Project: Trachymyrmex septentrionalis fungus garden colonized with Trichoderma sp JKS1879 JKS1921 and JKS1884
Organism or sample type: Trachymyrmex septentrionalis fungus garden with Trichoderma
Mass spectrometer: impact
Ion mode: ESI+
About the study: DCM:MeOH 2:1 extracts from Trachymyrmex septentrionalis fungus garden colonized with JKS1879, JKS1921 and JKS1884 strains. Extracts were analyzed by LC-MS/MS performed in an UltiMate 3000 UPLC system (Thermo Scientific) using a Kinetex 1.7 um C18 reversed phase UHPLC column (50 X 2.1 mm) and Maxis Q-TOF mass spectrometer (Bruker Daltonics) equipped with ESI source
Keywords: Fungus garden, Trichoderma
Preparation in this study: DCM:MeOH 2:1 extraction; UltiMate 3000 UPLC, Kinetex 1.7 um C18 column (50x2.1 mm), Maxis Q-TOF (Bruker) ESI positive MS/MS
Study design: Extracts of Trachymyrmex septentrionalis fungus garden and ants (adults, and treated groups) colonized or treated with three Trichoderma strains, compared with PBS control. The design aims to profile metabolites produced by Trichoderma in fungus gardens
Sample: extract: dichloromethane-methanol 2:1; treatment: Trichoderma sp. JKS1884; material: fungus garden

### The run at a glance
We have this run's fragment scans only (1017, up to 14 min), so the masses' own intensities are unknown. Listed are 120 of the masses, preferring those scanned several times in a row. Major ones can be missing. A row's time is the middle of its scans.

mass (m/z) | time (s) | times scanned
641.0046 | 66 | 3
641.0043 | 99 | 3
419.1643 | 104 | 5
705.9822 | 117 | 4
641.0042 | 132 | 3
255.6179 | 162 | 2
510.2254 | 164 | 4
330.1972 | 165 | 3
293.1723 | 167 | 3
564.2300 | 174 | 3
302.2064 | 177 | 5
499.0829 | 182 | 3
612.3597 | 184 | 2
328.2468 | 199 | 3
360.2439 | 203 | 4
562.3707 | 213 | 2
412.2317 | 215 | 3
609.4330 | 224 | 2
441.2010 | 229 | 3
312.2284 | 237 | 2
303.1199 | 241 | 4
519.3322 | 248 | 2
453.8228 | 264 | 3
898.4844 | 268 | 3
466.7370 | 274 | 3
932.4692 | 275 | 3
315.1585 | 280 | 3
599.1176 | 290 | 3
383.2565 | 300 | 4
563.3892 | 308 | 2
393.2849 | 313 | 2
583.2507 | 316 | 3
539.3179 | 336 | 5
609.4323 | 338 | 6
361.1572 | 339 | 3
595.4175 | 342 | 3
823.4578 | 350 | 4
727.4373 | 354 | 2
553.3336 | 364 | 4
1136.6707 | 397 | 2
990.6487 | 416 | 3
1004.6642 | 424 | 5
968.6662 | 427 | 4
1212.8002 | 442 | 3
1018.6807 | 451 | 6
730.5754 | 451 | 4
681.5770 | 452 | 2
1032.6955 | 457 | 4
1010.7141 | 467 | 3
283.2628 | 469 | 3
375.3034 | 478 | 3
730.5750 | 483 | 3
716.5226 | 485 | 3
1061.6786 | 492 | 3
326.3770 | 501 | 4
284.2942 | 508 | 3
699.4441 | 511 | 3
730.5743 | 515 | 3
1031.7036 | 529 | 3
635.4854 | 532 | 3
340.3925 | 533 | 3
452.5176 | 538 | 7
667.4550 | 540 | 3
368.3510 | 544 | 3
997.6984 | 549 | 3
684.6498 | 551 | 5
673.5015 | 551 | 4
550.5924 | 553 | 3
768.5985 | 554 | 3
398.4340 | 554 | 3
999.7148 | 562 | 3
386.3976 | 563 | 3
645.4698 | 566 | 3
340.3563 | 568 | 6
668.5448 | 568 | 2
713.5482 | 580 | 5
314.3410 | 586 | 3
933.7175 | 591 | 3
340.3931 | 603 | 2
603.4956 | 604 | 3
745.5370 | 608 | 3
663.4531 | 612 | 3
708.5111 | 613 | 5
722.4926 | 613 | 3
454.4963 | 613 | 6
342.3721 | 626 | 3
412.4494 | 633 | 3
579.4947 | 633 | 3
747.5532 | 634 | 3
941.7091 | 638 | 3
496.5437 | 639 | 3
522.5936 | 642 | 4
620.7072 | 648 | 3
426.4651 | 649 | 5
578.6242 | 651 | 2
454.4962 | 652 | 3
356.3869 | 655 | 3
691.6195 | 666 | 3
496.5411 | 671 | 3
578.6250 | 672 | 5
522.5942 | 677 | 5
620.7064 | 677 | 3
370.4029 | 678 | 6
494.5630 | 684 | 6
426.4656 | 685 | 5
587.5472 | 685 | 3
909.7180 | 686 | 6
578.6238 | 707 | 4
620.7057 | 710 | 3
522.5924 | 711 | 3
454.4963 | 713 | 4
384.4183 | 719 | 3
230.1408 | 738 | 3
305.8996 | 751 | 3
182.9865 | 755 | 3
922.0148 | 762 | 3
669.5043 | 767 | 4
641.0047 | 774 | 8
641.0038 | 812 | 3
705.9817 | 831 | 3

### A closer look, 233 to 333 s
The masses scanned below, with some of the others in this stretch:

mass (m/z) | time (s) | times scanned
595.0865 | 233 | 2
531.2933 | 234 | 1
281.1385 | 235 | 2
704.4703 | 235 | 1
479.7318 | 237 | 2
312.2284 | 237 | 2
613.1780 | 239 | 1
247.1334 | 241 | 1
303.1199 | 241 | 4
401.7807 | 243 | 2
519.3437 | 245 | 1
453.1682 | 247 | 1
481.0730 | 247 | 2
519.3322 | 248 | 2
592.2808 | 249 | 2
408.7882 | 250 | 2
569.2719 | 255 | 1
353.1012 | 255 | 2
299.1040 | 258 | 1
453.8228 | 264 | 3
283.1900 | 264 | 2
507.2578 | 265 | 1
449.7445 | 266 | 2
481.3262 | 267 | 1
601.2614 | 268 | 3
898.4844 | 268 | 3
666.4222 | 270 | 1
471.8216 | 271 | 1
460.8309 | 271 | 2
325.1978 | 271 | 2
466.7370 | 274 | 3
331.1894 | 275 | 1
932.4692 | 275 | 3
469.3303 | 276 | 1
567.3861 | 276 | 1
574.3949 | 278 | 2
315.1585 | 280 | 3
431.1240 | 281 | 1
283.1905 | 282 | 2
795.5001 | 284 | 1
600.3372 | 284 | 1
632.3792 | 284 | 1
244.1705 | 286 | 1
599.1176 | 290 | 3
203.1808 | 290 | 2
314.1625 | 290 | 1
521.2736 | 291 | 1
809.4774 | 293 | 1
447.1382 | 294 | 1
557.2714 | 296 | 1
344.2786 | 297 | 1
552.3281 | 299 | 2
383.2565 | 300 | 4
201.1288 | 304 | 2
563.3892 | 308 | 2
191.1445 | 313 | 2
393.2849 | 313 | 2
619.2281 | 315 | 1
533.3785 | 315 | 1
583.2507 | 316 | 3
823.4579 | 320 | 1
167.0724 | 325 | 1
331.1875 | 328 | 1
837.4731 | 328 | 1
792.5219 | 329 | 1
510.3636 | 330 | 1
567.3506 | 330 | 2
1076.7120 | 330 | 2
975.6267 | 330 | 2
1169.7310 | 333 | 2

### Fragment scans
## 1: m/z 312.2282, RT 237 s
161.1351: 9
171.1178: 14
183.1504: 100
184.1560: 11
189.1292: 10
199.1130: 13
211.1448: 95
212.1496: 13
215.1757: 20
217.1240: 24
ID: C16H30N3O3+; most likely C16H29N3O3 as [M+H]+. No structure assigned.
Fragment ions:
  171.1178 = C13H15+
  183.1504 = C10H19N2O+
  189.1292 = C13H17O+
  211.1448 = C11H19N2O2+
  215.1757 = C11H23N2O2+
Possible structures for C16H29N3O3 [M+H]+ (probability):
  CCC(C)C(NC(=O)C1CCCN1)C(=O)NC(C=O)C(C)C 8%
  CC(C)CC(NC(=O)C1CCCN1)C(=O)NC(C=O)C(C)C (in silico) 3%
  something else 89%

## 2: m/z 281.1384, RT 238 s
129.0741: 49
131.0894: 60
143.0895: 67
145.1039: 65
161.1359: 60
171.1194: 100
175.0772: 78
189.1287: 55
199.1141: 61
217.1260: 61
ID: Ion formula C15H21O5+; adduct and structure open. This scan alone may not settle the call. Much of the strong signal is not assigned to this ion.

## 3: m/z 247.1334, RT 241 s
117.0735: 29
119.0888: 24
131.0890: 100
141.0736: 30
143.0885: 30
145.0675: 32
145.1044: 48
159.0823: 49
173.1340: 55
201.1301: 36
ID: Tentative composition C15H19O3+. This ion alone may not settle the call. Much of the strong signal is not assigned to this ion.

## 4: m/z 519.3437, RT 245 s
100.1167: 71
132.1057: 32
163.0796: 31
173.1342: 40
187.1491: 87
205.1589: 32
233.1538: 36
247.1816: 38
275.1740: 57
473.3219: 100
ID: Fragments with one fitting formula: 173.1342 C13H17+. No formula scored well. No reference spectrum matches.

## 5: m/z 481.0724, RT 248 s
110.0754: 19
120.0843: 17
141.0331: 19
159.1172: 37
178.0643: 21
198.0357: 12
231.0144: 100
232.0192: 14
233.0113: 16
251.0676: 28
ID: C20H21N2O8S2+; most likely C20H20N2O8S2 as [M+H]+. No structure assigned. This scan alone may not settle the call.
Fragment ions:
  159.1172 = C12H15+
  178.0643 = C10H10O3+•
Possible structures for C20H20N2O8S2 [M+H]+ (probability):
  Gliovirin, COc1ccc(C2SSC34CC56OC5C=CC(O)C6ON3C(=O)C2NC4=O)c(O)c1OC 13%
  COc1ccc(C2SC3NC(=O)C4(CC56OC5C=CC(O)C6ON4C3=O)S2)c(O)c1OC 4%
  something else 83%

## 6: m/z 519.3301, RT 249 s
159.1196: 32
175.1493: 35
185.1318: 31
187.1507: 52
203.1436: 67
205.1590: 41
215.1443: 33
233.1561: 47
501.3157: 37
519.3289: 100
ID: No formula scored well. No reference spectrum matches.

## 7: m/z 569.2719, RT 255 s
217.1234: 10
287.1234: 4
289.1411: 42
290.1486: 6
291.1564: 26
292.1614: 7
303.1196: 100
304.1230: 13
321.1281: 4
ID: Tentative composition C30H42NaO9+.
Fragment ions:
  217.1234 = C14H17O2+
  289.1411 = C15H22NaO4+
  291.1564 = C15H24NaO4+

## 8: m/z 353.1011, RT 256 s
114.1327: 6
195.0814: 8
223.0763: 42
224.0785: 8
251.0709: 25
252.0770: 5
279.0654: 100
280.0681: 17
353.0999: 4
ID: C20H17O6+; most likely C20H16O6 as [M+H]+. No structure assigned.
Fragment ions:
  195.0814 = C14H11O+
  223.0763 = C15H11O2+
  251.0709 = C16H11O3+
  279.0654 = C17H11O4+
  353.0999 = precursor

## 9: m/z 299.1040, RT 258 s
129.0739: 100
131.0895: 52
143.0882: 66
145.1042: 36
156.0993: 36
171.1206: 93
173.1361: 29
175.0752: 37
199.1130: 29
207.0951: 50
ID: No formula scored well. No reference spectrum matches.

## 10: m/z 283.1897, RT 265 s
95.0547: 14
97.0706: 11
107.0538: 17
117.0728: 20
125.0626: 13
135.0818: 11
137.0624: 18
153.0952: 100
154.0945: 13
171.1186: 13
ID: Ion formula C16H27O4+; adduct and structure open. Much of the strong signal is not assigned to this ion.

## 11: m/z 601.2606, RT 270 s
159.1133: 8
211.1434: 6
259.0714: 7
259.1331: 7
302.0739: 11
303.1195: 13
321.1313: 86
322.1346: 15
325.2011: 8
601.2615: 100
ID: Tentative composition C30H42NaO11+.
Fragment ions:
  303.1195 = C24H15+
  601.2615 = precursor

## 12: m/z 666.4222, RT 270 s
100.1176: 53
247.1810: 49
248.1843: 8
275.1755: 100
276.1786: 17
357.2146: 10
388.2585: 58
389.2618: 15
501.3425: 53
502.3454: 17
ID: C37H56N5O6+; most likely C37H55N5O6 as [M+H]+. No structure assigned. Class: Carboxylic acids and derivatives.
Fragment ions:
  247.1810 = C15H23N2O+
  357.2146 = C16H29N4O5+

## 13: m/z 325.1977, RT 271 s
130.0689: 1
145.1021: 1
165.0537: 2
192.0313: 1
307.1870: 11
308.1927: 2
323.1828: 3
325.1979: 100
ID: Tentative composition C16H30NaO5+. This scan alone may not settle the call.

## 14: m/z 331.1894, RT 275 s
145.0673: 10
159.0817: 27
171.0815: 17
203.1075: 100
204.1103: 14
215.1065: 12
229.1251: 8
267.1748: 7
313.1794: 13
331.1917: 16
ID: Likely 15-Hydroxy-7-oxodehydroabietic acid, CC(C)(O)c1ccc2c(c1)C(=O)CC1C(C)(C(=O)O)CCCC21C or a close isomer (C20H26O4, [M+H]+). Class: Prenol lipids.
Fragment ions:
  159.0817 = C11H11O+
  171.0815 = C12H11O+
  203.1075 = C13H15O2+
  215.1065 = C14H15O2+
  229.1251 = C15H17O2+
  267.1748 = C19H23O+
  313.1794 = C20H25O3+
  331.1917 = precursor
Possible structures for C20H26O4 [M+H]+ (probability):
  15-Hydroxy-7-oxodehydroabietic acid, CC(C)(O)c1ccc2c(c1)C(=O)CC1C(C)(C(=O)O)CCCC21C 32%
  something else 68%

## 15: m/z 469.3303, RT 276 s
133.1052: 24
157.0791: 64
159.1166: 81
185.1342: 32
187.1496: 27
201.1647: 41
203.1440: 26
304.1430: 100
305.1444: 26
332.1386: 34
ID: C30H45O4+; most likely C30H44O4 as [M+H]+. No structure assigned. Much of the strong signal is not assigned to this ion.

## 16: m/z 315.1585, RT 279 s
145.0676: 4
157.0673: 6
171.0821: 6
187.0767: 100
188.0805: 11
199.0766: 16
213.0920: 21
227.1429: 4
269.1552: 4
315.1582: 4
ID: [M+H]+ of C19H22O4; best candidate, uncertain: CC(=O)c1ccc2c(c1)C(=O)CC1C(C)(C(=O)O)CCCC21C. Class: Prenol lipids.
Fragment ions:
  171.0821 = C12H11O+
  187.0767 = C12H11O2+
  199.0766 = C13H11O2+
  213.0920 = C14H13O2+
  227.1429 = C16H19O+
  269.1552 = C18H21O2+
  315.1582 = precursor
Possible structures for C19H22O4 [M+H]+ (probability):
  CC(=O)c1ccc2c(c1)C(=O)CC1C(C)(C(=O)O)CCCC21C 60%
  something else 40%

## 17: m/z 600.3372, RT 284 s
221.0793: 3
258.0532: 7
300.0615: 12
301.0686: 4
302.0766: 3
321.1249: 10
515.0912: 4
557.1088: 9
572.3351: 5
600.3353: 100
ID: [M+Na]+ of C29H47N5O7; a weak lead is destruxin A, C=CCC1OC(=O)CCNC(=O)C(C)N(C)C(=O)C(C(C)C)N(C)C(=O)C(C(C)CC)NC(=O)C2CCCN2C1=O or something close to it. Class: Peptidomimetics. This ion alone may not settle the call.

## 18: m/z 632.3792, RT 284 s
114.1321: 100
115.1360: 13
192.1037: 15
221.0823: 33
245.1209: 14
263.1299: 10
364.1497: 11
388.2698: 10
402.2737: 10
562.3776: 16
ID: C36H50N5O5+; most likely C36H49N5O5 as [M+H]+. No structure assigned.

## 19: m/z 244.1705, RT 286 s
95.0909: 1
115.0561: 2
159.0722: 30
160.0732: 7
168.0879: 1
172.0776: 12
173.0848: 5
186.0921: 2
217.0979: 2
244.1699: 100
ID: Tentative composition C16H22NO+. This scan alone may not settle the call.

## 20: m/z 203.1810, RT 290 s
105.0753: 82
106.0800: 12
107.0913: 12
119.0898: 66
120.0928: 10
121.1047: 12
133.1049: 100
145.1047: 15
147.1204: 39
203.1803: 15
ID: Ion formula C15H23+; adduct and structure open. Much of the strong signal is not assigned to this ion.

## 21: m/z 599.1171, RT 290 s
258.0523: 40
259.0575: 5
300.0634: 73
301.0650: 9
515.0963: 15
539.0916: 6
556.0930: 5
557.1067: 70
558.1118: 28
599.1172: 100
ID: Tentative composition C32H23O12+. Class: Naphthopyrans.
Fragment ions:
  258.0523 = C14H10O5+•
  300.0634 = C16H12O6+•
  515.0963 = C28H19O10+
  557.1067 = C30H21O11+
  599.1172 = precursor

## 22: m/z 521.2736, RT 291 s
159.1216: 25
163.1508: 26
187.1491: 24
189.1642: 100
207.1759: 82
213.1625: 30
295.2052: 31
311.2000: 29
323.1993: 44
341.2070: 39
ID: No formula scored well. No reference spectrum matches.

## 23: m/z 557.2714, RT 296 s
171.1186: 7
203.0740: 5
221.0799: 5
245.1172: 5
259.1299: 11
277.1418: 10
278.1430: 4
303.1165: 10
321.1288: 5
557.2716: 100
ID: Tentative composition C29H42NaO9+. This scan alone may not settle the call.
Fragment ions:
  171.1186 = C13H15+
  221.0799 = C10H14NaO4+
  259.1299 = C14H20NaO3+
  277.1418 = C14H22NaO4+
  557.2716 = precursor
Possible structures for C29H42O9 [M+Na]+ (probability):
  Divirensol F, CC(C)C1CCC(CO)=CC1C=C(CO)C(=O)OC12CCC(C(C)C)C(C=C(CO)C(=O)O)C1C(=O)OC2 13%
  Divirensol E, CC(C)C1CCC(CO)C2OCC(C(=O)OCC3(O)CCC(C(C)C)C4C=C(C(=O)O)COC(=O)C43)=CC12 10%
  something else 77%

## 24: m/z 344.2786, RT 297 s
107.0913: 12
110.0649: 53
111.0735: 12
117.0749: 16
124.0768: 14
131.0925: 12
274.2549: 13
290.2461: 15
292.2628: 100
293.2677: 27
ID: Ion formula C19H38NO4+; adduct and structure open.

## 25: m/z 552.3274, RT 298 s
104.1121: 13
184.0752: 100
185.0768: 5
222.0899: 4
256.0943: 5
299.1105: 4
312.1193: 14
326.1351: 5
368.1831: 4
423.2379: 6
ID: Tentatively the lipid LPC 18:2;O2 (C26H50NO9P, [M+H]+).
Fragment ions:
  184.0752 = C5H15NO4P+
  256.0943 = C8H19NO6P+

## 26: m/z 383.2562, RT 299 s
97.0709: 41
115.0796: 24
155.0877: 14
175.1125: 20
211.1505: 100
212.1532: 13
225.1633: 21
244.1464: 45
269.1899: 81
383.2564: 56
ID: No formula scored well. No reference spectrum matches.

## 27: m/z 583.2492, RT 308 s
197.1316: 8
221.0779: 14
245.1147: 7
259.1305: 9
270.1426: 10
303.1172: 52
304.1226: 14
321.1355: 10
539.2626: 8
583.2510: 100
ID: Tentative composition C30H40NaO10+.
Fragment ions:
  245.1147 = C13H18NaO3+
  259.1305 = C14H20NaO3+
  270.1426 = C21H18+•
  321.1355 = C17H21O6+
  539.2626 = C29H40NaO8+
  583.2510 = precursor

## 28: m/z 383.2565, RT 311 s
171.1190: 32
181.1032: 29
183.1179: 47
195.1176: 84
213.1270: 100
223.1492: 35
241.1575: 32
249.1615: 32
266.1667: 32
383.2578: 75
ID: Tentative composition C25H35O3+.
Fragment ions:
  171.1190 = C13H15+
  181.1032 = C14H13+
  183.1179 = C14H15+
  195.1176 = C15H15+
  213.1270 = C15H17O+
  223.1492 = C17H19+
  266.1667 = C19H22O+•
  383.2578 = precursor

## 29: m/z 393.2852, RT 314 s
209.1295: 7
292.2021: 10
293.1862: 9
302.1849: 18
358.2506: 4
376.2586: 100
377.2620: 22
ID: [M+NH4]+ of C21H33N3O3; best candidate, uncertain: CC(C)(C)C(=O)Nc1cc(NC(=O)C(C)(C)C)cc(NC(=O)C(C)(C)C)c1. Class: Benzene and substituted derivatives.
Fragment ions:
  209.1295 = C11H17N2O2+
  292.2021 = C16H26N3O2+
  293.1862 = C16H25N2O3+
  358.2506 = C21H32N3O2+
  376.2586 = C21H34N3O3+
Possible structures for C21H33N3O3 [M+NH4]+ (probability):
  CC(C)(C)C(=O)Nc1cc(NC(=O)C(C)(C)C)cc(NC(=O)C(C)(C)C)c1 67%
  N-[3,5-bis(2-methylbutanoylamino)phenyl]-2-methylbutanamide, CCC(C)C(=O)Nc1cc(NC(=O)C(C)CC)cc(NC(=O)C(C)CC)c1 5%
  something else 28%

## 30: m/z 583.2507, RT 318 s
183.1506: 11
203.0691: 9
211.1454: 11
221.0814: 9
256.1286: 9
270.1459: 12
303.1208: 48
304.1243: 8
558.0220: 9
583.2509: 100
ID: Tentative composition C30H40NaO10+.
Fragment ions:
  203.0691 = C10H12NaO3+
  583.2509 = precursor

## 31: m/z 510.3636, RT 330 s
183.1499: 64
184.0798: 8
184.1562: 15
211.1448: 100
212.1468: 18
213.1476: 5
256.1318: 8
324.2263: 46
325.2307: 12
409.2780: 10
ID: Tentative composition C26H48N5O5+.
Fragment ions:
  183.1499 = C10H19N2O+
  211.1448 = C11H19N2O2+
  256.1318 = C11H18N3O4+
  324.2263 = C12H30N5O5+

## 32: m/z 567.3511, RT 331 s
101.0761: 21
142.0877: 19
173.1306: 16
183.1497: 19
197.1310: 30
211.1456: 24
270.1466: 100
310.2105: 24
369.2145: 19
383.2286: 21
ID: Fragments with one fitting formula: 142.0877 C7H12NO2+. No formula scored well. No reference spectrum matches.

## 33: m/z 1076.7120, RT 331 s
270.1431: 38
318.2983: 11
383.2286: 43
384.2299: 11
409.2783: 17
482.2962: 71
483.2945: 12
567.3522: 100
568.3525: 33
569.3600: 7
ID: Tentative composition C53H94N11O12+.
Fragment ions:
  318.2983 = C14H36N7O+

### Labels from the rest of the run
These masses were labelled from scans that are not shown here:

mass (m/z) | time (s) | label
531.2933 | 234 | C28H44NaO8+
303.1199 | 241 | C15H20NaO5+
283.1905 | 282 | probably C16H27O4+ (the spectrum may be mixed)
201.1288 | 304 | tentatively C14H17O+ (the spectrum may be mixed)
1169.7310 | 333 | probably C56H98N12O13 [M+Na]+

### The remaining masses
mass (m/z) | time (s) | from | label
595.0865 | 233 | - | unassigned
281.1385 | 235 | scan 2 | probably C15H21O5+ (the spectrum may be mixed)
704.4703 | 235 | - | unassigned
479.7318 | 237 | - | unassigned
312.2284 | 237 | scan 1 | probably C16H29N3O3 [M+H]+
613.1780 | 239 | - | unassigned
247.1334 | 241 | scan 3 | tentatively C15H19O3+ (the spectrum may be mixed)
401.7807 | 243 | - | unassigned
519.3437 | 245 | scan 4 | unassigned
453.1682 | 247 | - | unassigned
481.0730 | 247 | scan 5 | probably C20H20N2O8S2 [M+H]+
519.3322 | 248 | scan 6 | unassigned
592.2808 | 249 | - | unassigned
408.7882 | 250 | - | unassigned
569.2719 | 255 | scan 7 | tentatively C30H42NaO9+
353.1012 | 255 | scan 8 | probably C20H16O6 [M+H]+
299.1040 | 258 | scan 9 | unassigned
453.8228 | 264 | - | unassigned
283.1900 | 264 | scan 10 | probably C16H27O4+ (the spectrum may be mixed)
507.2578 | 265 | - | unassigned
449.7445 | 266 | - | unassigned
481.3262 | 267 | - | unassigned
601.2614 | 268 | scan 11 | tentatively C30H42NaO11+
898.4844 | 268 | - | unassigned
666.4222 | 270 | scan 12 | probably C37H55N5O6 [M+H]+
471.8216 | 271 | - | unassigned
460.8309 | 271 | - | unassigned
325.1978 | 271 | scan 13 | tentatively C16H30NaO5+
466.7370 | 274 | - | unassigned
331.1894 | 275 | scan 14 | likely 15-Hydroxy-7-oxodehydroabietic acid or an isomer, C20H26O4 [M+H]+
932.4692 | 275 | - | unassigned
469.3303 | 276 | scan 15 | probably C30H44O4 [M+H]+ (the spectrum may be mixed)
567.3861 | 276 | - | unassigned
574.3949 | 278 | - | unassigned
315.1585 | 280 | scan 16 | tentatively CC(=O)c1ccc2c(c1)C(=O)CC1C(C)(C(=O)O)CCCC21C, C19H22O4 [M+H]+
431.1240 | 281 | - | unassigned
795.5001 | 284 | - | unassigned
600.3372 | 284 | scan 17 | tentatively destruxin A or an isomer, C29H47N5O7 [M+Na]+
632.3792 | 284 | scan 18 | probably C36H49N5O5 [M+H]+
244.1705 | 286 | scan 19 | tentatively C16H22NO+
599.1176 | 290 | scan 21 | tentatively C32H23O12+
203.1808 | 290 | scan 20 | probably C15H23+ (the spectrum may be mixed)
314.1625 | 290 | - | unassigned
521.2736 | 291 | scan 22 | unassigned
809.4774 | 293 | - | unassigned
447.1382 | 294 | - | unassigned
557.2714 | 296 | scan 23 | tentatively C29H42NaO9+
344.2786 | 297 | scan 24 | probably C19H38NO4+
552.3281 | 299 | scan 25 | tentatively LPC 18:2;O2, C26H50NO9P [M+H]+
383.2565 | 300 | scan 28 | tentatively C25H35O3+
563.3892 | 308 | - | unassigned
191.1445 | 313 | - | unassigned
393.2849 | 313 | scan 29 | tentatively CC(C)(C)C(=O)Nc1cc(NC(=O)C(C)(C)C)cc(NC(=O)C(C)(C)C)c1, C21H33N3O3 [M+NH4]+, usually a lab contaminant
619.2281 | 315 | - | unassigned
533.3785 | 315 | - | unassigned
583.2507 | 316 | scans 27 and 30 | tentatively C30H40NaO10+
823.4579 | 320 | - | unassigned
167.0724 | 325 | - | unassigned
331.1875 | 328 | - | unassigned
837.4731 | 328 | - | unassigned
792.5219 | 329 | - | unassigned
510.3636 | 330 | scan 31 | tentatively C26H48N5O5+
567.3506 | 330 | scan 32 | unassigned
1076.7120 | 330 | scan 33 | tentatively C53H94N11O12+
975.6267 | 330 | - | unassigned